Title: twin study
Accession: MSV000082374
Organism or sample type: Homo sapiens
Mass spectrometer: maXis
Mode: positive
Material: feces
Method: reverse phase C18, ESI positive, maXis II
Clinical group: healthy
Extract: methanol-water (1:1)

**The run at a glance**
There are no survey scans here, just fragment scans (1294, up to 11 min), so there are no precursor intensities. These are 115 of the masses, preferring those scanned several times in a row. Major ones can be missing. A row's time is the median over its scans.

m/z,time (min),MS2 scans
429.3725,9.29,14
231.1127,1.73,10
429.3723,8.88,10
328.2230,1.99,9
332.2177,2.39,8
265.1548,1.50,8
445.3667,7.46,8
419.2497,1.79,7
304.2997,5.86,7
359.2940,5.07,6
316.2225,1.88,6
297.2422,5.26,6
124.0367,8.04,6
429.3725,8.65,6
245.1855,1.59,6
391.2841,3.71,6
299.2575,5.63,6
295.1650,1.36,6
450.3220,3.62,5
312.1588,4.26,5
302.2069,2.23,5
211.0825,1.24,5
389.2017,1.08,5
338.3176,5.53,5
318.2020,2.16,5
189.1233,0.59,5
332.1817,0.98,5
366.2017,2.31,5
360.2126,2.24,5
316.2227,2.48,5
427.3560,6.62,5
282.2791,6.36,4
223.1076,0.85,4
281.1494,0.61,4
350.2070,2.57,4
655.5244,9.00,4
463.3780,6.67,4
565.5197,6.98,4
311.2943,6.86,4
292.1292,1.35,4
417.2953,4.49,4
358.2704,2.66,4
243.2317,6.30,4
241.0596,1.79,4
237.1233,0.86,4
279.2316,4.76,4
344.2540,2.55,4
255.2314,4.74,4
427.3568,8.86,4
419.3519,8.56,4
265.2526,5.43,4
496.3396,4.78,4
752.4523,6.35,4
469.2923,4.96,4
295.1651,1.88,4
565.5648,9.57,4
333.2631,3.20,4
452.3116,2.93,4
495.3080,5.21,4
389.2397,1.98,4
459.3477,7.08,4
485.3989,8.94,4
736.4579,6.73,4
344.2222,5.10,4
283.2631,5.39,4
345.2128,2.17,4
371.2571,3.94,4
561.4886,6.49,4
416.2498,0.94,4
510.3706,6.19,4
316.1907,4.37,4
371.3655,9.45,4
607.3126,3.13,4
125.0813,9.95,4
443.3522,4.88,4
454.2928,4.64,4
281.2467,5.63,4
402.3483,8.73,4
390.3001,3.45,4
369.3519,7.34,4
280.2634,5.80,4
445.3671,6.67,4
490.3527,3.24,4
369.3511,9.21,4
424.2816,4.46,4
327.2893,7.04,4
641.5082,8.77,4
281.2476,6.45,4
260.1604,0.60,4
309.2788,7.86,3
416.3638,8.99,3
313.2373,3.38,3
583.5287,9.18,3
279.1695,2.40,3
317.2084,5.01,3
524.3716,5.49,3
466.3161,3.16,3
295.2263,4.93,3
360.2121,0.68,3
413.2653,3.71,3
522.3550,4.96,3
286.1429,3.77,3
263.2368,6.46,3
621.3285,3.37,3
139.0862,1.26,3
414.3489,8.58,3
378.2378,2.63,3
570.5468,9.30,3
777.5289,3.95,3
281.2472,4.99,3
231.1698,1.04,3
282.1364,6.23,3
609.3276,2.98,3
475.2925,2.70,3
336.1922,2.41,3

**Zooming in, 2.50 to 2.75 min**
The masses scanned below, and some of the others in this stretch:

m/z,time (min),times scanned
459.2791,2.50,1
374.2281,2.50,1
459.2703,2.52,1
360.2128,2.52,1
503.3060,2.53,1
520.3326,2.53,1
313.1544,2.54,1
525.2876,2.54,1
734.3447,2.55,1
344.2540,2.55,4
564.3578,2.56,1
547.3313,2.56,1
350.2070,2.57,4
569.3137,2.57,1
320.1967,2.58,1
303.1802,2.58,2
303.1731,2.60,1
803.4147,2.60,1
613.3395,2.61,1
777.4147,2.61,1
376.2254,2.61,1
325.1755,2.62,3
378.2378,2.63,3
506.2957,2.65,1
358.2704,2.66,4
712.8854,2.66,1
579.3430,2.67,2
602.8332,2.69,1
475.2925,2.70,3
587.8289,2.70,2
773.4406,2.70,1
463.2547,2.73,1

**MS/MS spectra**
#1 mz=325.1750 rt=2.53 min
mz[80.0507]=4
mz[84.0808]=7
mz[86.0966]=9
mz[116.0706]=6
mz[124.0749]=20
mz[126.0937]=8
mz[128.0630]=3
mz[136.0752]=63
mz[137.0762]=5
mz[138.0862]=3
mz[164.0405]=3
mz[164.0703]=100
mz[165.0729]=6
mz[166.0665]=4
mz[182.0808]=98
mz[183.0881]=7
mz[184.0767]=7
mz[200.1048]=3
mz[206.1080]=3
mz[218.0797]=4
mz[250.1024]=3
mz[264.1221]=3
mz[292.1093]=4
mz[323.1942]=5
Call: Ion C16H25N2O5+, likely [M+H]+ of C16H24N2O5; structure open. This scan alone may not settle the call.
Assigned peaks: 182.0808 C9H12NO3+ | 164.0703 C9H10NO2+ | 136.0752 C8H10NO+ | 124.0749 C7H10NO+ | 116.0706 C5H10NO2+ | 86.0966 C5H12N+ | 84.0808 C5H10N+

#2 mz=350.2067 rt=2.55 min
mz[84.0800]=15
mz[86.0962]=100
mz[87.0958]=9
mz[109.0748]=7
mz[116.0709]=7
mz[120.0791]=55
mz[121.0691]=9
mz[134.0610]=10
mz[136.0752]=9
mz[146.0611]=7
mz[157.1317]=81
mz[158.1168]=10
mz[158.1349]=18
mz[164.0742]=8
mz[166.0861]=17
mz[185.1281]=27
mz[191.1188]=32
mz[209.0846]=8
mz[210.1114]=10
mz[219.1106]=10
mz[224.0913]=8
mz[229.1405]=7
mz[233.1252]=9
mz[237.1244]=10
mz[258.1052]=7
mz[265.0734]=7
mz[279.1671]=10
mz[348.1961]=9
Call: Ion formula C18H28N3O4+; adduct and structure open. This scan alone may not settle the call.

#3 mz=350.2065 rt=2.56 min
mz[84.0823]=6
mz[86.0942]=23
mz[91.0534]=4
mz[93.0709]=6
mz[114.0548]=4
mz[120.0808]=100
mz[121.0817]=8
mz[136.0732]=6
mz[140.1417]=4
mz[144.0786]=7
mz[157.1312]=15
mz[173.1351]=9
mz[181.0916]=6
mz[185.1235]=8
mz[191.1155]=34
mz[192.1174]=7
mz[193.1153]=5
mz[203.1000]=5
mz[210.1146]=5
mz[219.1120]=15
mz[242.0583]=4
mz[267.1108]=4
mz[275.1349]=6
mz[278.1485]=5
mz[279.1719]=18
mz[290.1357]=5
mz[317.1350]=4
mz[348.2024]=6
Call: Ion C18H28N3O4+, likely [M+H]+ of C18H27N3O4; structure open.
Possible structures for C18H27N3O4 [M+H]+ (probability): Ala-Phe-Leu, CC(C)CC(NC(=O)C(Cc1ccccc1)NC(=O)C(C)N)C(=O)O (15%) | Phe-Ala-Ile, CCC(C)C(NC(=O)C(C)NC(=O)C(N)Cc1ccccc1)C(=O)O (10%) | Ala-Phe-Ile, CCC(C)C(NC(=O)C(Cc1ccccc1)NC(=O)C(C)N)C(=O)O (6%) | Ala-Leu-Phe, CC(C)CC(NC(=O)C(C)N)C(=O)NC(Cc1ccccc1)C(=O)O (5%) | Phe-Ile-Ala, CCC(C)C(NC(=O)C(N)Cc1ccccc1)C(=O)NC(C)C(=O)O (5%) | other (59%)
Assigned peaks: 279.1719 C18H21N3+• | 278.1485 C14H20N3O3+ | 219.1120 C12H15N2O2+ | 120.0808 C8H10N+ | 114.0548 C5H8NO2+ | 91.0534 C7H7+

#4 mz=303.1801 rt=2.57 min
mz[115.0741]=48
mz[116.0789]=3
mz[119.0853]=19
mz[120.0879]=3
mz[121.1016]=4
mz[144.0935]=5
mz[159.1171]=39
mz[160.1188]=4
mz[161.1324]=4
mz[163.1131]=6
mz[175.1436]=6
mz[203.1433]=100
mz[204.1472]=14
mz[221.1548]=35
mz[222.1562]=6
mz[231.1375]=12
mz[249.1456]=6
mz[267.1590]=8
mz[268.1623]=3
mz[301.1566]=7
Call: Tentative composition C15H27O6+. This scan alone may not settle the call.

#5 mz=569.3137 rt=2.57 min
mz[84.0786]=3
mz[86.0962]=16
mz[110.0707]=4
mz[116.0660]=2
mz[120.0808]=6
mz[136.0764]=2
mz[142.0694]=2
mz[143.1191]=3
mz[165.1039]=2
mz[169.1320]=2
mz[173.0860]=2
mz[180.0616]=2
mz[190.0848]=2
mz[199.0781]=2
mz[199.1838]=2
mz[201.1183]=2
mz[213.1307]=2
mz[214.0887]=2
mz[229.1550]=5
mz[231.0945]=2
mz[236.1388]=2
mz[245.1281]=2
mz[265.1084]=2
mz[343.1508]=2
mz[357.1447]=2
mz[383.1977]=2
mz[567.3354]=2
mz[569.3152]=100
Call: Small ions: 120.0808 C8H10N+, 110.0707 C5H8N3+, 86.0962 C5H12N+. Commonly read as 120.0808 (phenylalanine immonium), 110.0707 (histidine immonium), 86.0962 (leucine or isoleucine immonium), though other structures fit.

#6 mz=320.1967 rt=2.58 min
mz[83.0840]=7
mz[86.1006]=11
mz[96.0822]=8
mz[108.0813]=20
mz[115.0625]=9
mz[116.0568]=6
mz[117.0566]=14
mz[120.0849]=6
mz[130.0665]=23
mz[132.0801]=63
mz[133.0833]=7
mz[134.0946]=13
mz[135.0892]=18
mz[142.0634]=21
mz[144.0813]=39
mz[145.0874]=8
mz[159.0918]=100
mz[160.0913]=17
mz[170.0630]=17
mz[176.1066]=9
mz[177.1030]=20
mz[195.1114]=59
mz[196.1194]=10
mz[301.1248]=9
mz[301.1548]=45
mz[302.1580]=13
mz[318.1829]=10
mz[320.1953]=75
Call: Tentative composition C17H26N3O3+. This scan alone may not settle the call.
Assigned peaks: 320.1953 C17H26N3O3+ (precursor) | 196.1194 C10H16N2O2+• | 195.1114 C10H15N2O2+ | 176.1066 C11H14NO+ | 159.0918 C10H11N2+ | 132.0801 C9H10N+ | 117.0566 C8H7N+• | 108.0813 C7H10N+

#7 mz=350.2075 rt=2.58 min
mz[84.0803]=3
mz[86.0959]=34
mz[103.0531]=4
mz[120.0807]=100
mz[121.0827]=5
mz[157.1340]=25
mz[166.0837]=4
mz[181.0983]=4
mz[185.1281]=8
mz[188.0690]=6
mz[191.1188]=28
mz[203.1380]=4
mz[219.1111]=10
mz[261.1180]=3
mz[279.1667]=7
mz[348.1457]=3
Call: Ion C18H28N3O4+, likely [M+H]+ of C18H27N3O4; structure open.
Possible structures for C18H27N3O4 [M+H]+ (probability): Ala-Phe-Leu, CC(C)CC(NC(=O)C(Cc1ccccc1)NC(=O)C(C)N)C(=O)O (16%) | Ala-Phe-Ile, CCC(C)C(NC(=O)C(Cc1ccccc1)NC(=O)C(C)N)C(=O)O (12%) | other (72%)
Assigned peaks: 219.1111 C12H15N2O2+ | 188.0690 C11H10NO2+ | 185.1281 C9H17N2O2+ | 120.0807 C8H10N+ | 103.0531 C8H7+ | 86.0959 C5H12N+

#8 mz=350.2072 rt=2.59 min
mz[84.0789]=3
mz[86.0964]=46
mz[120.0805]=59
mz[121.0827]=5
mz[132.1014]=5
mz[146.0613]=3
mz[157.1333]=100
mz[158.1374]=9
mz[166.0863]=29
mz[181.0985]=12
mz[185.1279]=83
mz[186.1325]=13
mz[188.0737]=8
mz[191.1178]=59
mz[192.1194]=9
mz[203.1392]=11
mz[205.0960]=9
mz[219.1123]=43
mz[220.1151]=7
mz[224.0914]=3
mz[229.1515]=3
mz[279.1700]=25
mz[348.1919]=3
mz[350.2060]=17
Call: Ion C18H28N3O4+, likely [M+H]+ of C18H27N3O4; structure open.
Possible structures for C18H27N3O4 [M+H]+ (probability): Ala-Phe-Leu, CC(C)CC(NC(=O)C(Cc1ccccc1)NC(=O)C(C)N)C(=O)O (16%) | Ala-Phe-Ile, CCC(C)C(NC(=O)C(Cc1ccccc1)NC(=O)C(C)N)C(=O)O (12%) | other (72%)
Assigned peaks: 350.2060 C18H28N3O4+ (precursor) | 279.1700 C15H23N2O3+ | 219.1123 C12H15N2O2+ | 205.0960 C11H13N2O2+ | 203.1392 C9H19N2O3+ | 191.1178 C11H15N2O+ | 185.1279 C9H17N2O2+ | 166.0863 C9H12NO2+ | 157.1333 C8H17N2O+ | 132.1014 C6H14NO2+ | 120.0805 C8H10N+ | 86.0964 C5H12N+

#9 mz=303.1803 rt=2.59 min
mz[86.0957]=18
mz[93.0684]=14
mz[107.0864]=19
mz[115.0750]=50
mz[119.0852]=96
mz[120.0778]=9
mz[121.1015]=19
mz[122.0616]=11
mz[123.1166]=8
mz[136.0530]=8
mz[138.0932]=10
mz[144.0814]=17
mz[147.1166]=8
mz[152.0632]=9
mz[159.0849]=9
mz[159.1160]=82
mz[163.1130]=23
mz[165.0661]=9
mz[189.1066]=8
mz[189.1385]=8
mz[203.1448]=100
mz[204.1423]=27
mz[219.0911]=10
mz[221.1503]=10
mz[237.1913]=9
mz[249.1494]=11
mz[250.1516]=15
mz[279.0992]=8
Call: Small ions: 123.1166 C9H15+, 115.0750 C6H11O2+, 86.0957 C5H12N+. Commonly read as 86.0957 (leucine or isoleucine immonium), though other structures fit.

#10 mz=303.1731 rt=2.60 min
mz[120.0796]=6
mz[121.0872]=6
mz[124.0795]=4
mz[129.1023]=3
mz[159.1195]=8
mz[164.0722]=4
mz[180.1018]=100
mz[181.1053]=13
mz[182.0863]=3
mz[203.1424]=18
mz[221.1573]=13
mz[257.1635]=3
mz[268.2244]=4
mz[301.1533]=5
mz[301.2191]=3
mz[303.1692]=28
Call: Tentative composition C22H23O+. May be an in-source fragment. Much of the strong signal is not assigned to this ion.

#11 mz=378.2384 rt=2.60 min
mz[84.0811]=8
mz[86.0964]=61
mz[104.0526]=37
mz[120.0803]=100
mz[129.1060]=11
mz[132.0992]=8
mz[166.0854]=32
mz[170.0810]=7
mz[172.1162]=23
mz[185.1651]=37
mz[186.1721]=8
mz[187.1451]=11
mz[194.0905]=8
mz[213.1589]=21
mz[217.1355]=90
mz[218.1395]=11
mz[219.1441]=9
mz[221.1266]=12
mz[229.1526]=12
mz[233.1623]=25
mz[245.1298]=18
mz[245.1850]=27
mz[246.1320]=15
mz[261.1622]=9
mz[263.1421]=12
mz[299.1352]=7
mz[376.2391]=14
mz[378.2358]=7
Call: Ion C20H32N3O4+, likely [M+H]+ of C20H31N3O4; structure open.
Possible structures for C20H31N3O4 [M+H]+ (probability): Val-Leu-Phe, CC(C)CC(NC(=O)C(N)C(C)C)C(=O)NC(Cc1ccccc1)C(=O)O (7%) | Ile-Val-Phe, CCC(C)C(N)C(=O)NC(C(=O)NC(Cc1ccccc1)C(=O)O)C(C)C (6%) | Val-Ile-Phe, CCC(C)C(NC(=O)C(N)C(C)C)C(=O)NC(Cc1ccccc1)C(=O)O (6%) | Leu-Val-Phe, CC(C)CC(N)C(=O)NC(C(=O)NC(Cc1ccccc1)C(=O)O)C(C)C (4%) | other (77%)
Assigned peaks: 378.2358 C20H32N3O4+ (precursor) | 263.1421 C19H19O+ | 245.1850 C12H25N2O3+ | 213.1589 C11H21N2O2+ | 185.1651 C10H21N2O+ | 170.0810 C8H12NO3+ | 166.0854 C9H12NO2+ | 120.0803 C8H10N+ | 86.0964 C5H12N+ | 84.0811 C5H10N+

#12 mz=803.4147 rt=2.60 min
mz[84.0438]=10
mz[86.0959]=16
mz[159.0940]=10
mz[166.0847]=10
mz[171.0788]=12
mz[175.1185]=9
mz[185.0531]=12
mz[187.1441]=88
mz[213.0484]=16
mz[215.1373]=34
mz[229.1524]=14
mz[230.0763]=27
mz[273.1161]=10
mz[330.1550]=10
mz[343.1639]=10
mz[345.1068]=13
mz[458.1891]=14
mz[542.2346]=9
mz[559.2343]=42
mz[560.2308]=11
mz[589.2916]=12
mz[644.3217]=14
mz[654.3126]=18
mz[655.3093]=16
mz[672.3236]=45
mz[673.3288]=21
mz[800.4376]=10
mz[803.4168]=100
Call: Small ions: 86.0959 C5H12N+, 84.0438 C4H6NO+. Commonly read as 86.0959 (leucine or isoleucine immonium), though other structures fit.

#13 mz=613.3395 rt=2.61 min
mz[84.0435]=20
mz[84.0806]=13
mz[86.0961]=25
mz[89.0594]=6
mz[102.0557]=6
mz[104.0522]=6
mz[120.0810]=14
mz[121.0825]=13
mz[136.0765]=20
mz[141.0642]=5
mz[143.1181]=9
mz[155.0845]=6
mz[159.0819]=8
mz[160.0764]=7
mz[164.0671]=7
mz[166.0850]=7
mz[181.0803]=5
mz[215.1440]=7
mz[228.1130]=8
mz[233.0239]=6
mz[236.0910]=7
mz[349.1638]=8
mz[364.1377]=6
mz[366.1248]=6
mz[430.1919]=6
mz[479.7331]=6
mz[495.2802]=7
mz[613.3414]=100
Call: Small ions: 155.0845 C12H11+, 120.0810 C8H10N+, 89.0594 C4H9O2+, 86.0961 C5H12N+, 84.0806 C5H10N+, 84.0435 C4H6NO+. Commonly read as 120.0810 (phenylalanine immonium), 89.0594 (polyethylene glycol unit), 86.0961 (leucine or isoleucine immonium), though other structures fit.

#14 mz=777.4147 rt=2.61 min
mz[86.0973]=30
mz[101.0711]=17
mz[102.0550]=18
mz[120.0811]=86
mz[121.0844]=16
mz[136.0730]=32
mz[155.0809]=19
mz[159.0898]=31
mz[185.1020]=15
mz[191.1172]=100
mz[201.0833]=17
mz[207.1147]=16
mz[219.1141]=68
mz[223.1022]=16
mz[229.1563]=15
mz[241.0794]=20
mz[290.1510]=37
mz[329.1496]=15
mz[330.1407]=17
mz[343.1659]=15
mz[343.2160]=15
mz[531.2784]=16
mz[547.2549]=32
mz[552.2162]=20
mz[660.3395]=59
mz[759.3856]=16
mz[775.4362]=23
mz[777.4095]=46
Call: Small ions: 155.0809 C7H11N2O2+, 102.0550 C4H8NO2+, 101.0711 C4H9N2O+.

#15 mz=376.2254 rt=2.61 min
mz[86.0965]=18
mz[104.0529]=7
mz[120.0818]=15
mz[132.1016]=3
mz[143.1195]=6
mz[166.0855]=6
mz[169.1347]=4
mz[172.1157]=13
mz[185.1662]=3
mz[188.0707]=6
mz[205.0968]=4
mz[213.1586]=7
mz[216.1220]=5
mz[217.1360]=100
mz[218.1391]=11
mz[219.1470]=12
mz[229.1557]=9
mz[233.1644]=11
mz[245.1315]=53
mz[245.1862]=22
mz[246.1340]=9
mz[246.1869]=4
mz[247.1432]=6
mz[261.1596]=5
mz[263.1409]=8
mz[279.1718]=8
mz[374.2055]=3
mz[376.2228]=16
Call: Small ions: 86.0965 C5H12N+. Commonly read as 86.0965 (leucine or isoleucine immonium), though other structures fit. Ranked ion formulas (unconfirmed): C17H34N3O4S+, score 0.22.

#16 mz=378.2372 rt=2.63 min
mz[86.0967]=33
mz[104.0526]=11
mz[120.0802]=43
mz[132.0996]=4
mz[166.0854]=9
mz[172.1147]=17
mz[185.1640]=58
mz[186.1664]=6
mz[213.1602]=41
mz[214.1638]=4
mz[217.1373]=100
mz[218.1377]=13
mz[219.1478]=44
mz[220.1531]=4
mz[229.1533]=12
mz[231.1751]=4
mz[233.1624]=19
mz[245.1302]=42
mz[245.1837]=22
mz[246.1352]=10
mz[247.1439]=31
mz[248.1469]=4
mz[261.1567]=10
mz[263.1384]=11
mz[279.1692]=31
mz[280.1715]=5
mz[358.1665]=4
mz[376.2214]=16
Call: Ion formula C20H32N3O4+; adduct and structure open.

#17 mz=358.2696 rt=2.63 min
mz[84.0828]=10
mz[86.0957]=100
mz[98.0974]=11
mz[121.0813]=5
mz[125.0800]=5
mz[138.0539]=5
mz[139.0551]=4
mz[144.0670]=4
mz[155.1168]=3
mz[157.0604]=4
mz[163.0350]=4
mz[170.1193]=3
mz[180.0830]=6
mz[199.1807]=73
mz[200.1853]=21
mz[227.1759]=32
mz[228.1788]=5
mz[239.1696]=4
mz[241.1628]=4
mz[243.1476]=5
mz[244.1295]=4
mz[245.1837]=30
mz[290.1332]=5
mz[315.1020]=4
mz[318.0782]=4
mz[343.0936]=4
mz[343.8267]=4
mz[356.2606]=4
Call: Ion C18H36N3O4+, likely [M+H]+ of C18H35N3O4; structure open. This scan alone may not settle the call.
Possible structures for C18H35N3O4 [M+H]+ (probability): Leu-leu-leu, CC(C)CC(N)C(=O)NC(CC(C)C)C(=O)NC(CC(C)C)C(=O)O (16%) | Ile-Ile-Ile, CCC(C)C(N)C(=O)NC(C(=O)NC(C(=O)O)C(C)CC)C(C)CC (7%) | Leu-Ile-Ile, CCC(C)C(NC(=O)C(NC(=O)C(N)CC(C)C)C(C)CC)C(=O)O (4%) | Leu-Leu-Ile, CCC(C)C(NC(=O)C(CC(C)C)NC(=O)C(N)CC(C)C)C(=O)O (3%) | Leu-Ile-Leu, CCC(C)C(NC(=O)C(N)CC(C)C)C(=O)NC(CC(C)C)C(=O)O (3%) | other (67%)
Assigned peaks: 199.1807 C11H23N2O+ | 157.0604 C6H9N2O3+ | 138.0539 C7H8NO2+ | 86.0957 C5H12N+

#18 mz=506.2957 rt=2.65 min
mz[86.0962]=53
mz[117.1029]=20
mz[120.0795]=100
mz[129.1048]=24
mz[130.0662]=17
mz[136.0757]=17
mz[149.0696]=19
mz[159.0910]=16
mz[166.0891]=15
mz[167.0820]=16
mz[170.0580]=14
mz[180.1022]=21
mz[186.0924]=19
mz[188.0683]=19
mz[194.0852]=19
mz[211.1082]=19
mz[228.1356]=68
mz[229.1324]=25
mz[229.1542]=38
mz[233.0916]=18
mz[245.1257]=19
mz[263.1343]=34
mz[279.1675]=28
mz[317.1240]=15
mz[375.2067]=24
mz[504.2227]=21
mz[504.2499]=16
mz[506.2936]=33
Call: Small ions: 159.0910 C10H11N2+, 136.0757 C8H10NO+, 86.0962 C5H12N+. Commonly read as 159.0910 (tryptophan immonium), 136.0757 (tyrosine immonium), 86.0962 (leucine or isoleucine immonium), though other structures fit.

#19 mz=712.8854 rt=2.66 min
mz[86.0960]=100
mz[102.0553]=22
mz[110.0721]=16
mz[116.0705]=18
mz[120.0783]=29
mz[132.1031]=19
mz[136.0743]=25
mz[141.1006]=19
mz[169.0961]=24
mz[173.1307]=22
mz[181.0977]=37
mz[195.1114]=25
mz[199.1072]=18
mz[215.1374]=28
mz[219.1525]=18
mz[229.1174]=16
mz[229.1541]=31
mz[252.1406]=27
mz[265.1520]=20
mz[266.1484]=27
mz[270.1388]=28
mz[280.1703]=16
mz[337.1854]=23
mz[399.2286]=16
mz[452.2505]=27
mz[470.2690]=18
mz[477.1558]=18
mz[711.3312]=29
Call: Small ions: 116.0705 C5H10NO2+, 102.0553 C4H8NO2+, 86.0960 C5H12N+. Commonly read as 86.0960 (leucine or isoleucine immonium), though other structures fit.

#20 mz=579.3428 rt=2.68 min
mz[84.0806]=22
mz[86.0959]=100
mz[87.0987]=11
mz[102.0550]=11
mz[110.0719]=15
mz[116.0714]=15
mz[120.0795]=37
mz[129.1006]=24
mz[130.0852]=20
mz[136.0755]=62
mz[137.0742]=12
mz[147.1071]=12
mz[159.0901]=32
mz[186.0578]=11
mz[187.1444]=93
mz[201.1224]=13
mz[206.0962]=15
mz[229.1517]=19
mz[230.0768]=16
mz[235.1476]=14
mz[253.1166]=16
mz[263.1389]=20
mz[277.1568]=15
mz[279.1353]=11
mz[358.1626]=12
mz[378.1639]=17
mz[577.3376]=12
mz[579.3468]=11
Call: Small ions: 136.0755 C8H10NO+, 102.0550 C4H8NO2+, 86.0959 C5H12N+, 84.0806 C5H10N+. Commonly read as 136.0755 (tyrosine immonium), 86.0959 (leucine or isoleucine immonium), 84.0806 (lysine or pipecolate immonium), though other structures fit.

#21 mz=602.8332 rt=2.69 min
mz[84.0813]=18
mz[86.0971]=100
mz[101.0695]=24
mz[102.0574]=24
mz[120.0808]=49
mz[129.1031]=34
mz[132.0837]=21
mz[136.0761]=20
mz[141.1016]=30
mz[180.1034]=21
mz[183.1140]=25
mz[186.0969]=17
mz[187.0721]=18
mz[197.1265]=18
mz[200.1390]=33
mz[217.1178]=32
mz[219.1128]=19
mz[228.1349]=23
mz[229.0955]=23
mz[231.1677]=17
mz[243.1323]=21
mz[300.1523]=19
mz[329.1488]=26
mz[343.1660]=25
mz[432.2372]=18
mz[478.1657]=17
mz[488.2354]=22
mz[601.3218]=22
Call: Small ions: 141.1016 C7H13N2O+, 120.0808 C8H10N+. Commonly read as 120.0808 (phenylalanine immonium), though other structures fit.

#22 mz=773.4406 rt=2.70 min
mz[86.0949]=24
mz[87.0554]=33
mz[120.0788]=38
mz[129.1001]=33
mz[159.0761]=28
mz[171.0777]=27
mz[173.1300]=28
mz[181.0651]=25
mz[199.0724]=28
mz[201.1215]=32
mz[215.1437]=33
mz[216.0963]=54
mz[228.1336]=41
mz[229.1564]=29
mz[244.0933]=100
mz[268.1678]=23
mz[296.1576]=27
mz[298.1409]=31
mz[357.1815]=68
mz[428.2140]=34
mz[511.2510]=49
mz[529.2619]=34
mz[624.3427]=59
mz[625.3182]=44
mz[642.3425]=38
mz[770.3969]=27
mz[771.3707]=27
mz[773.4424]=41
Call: Small ions: 159.0761 C6H11N2O3+, 87.0554 C3H7N2O+.

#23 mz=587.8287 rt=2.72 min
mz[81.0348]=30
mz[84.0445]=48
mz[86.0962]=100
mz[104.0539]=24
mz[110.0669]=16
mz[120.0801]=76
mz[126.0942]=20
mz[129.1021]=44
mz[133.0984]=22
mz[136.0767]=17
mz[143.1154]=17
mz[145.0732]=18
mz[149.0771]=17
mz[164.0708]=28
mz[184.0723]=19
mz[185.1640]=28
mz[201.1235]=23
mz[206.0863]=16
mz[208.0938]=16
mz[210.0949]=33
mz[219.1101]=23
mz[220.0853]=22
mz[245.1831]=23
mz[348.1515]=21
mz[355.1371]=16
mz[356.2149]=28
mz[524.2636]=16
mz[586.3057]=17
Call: Small ions: 129.1021 C6H13N2O+, 120.0801 C8H10N+, 86.0962 C5H12N+, 84.0445 C4H6NO+. Commonly read as 120.0801 (phenylalanine immonium), 84.0445 (glutamate or glutamine fragment), though other structures fit.

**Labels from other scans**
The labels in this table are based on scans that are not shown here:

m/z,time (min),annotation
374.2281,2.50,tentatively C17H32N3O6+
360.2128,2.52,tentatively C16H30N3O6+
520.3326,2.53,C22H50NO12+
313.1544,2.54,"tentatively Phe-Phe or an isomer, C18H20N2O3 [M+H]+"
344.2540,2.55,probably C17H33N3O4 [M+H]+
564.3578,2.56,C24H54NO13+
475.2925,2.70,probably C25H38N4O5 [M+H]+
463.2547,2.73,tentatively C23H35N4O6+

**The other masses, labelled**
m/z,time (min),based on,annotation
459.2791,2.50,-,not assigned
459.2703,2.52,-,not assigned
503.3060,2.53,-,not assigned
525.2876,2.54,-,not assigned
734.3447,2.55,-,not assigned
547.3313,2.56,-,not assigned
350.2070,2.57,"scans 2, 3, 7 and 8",probably C18H27N3O4 [M+H]+
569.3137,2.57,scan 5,not assigned
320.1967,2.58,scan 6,tentatively C17H26N3O3+
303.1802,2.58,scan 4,tentatively C15H27O6+
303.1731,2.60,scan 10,tentatively C22H23O+ (the spectrum may be mixed)
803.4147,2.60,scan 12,not assigned
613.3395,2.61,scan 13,not assigned
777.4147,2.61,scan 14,not assigned
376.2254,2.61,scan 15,not assigned
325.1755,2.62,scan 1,probably C16H24N2O5 [M+H]+
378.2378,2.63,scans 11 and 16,probably C20H31N3O4 [M+H]+
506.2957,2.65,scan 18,not assigned
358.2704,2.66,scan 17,probably C18H35N3O4 [M+H]+
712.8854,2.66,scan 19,not assigned
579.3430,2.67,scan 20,not assigned
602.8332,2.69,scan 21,not assigned
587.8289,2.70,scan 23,not assigned
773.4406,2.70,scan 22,not assigned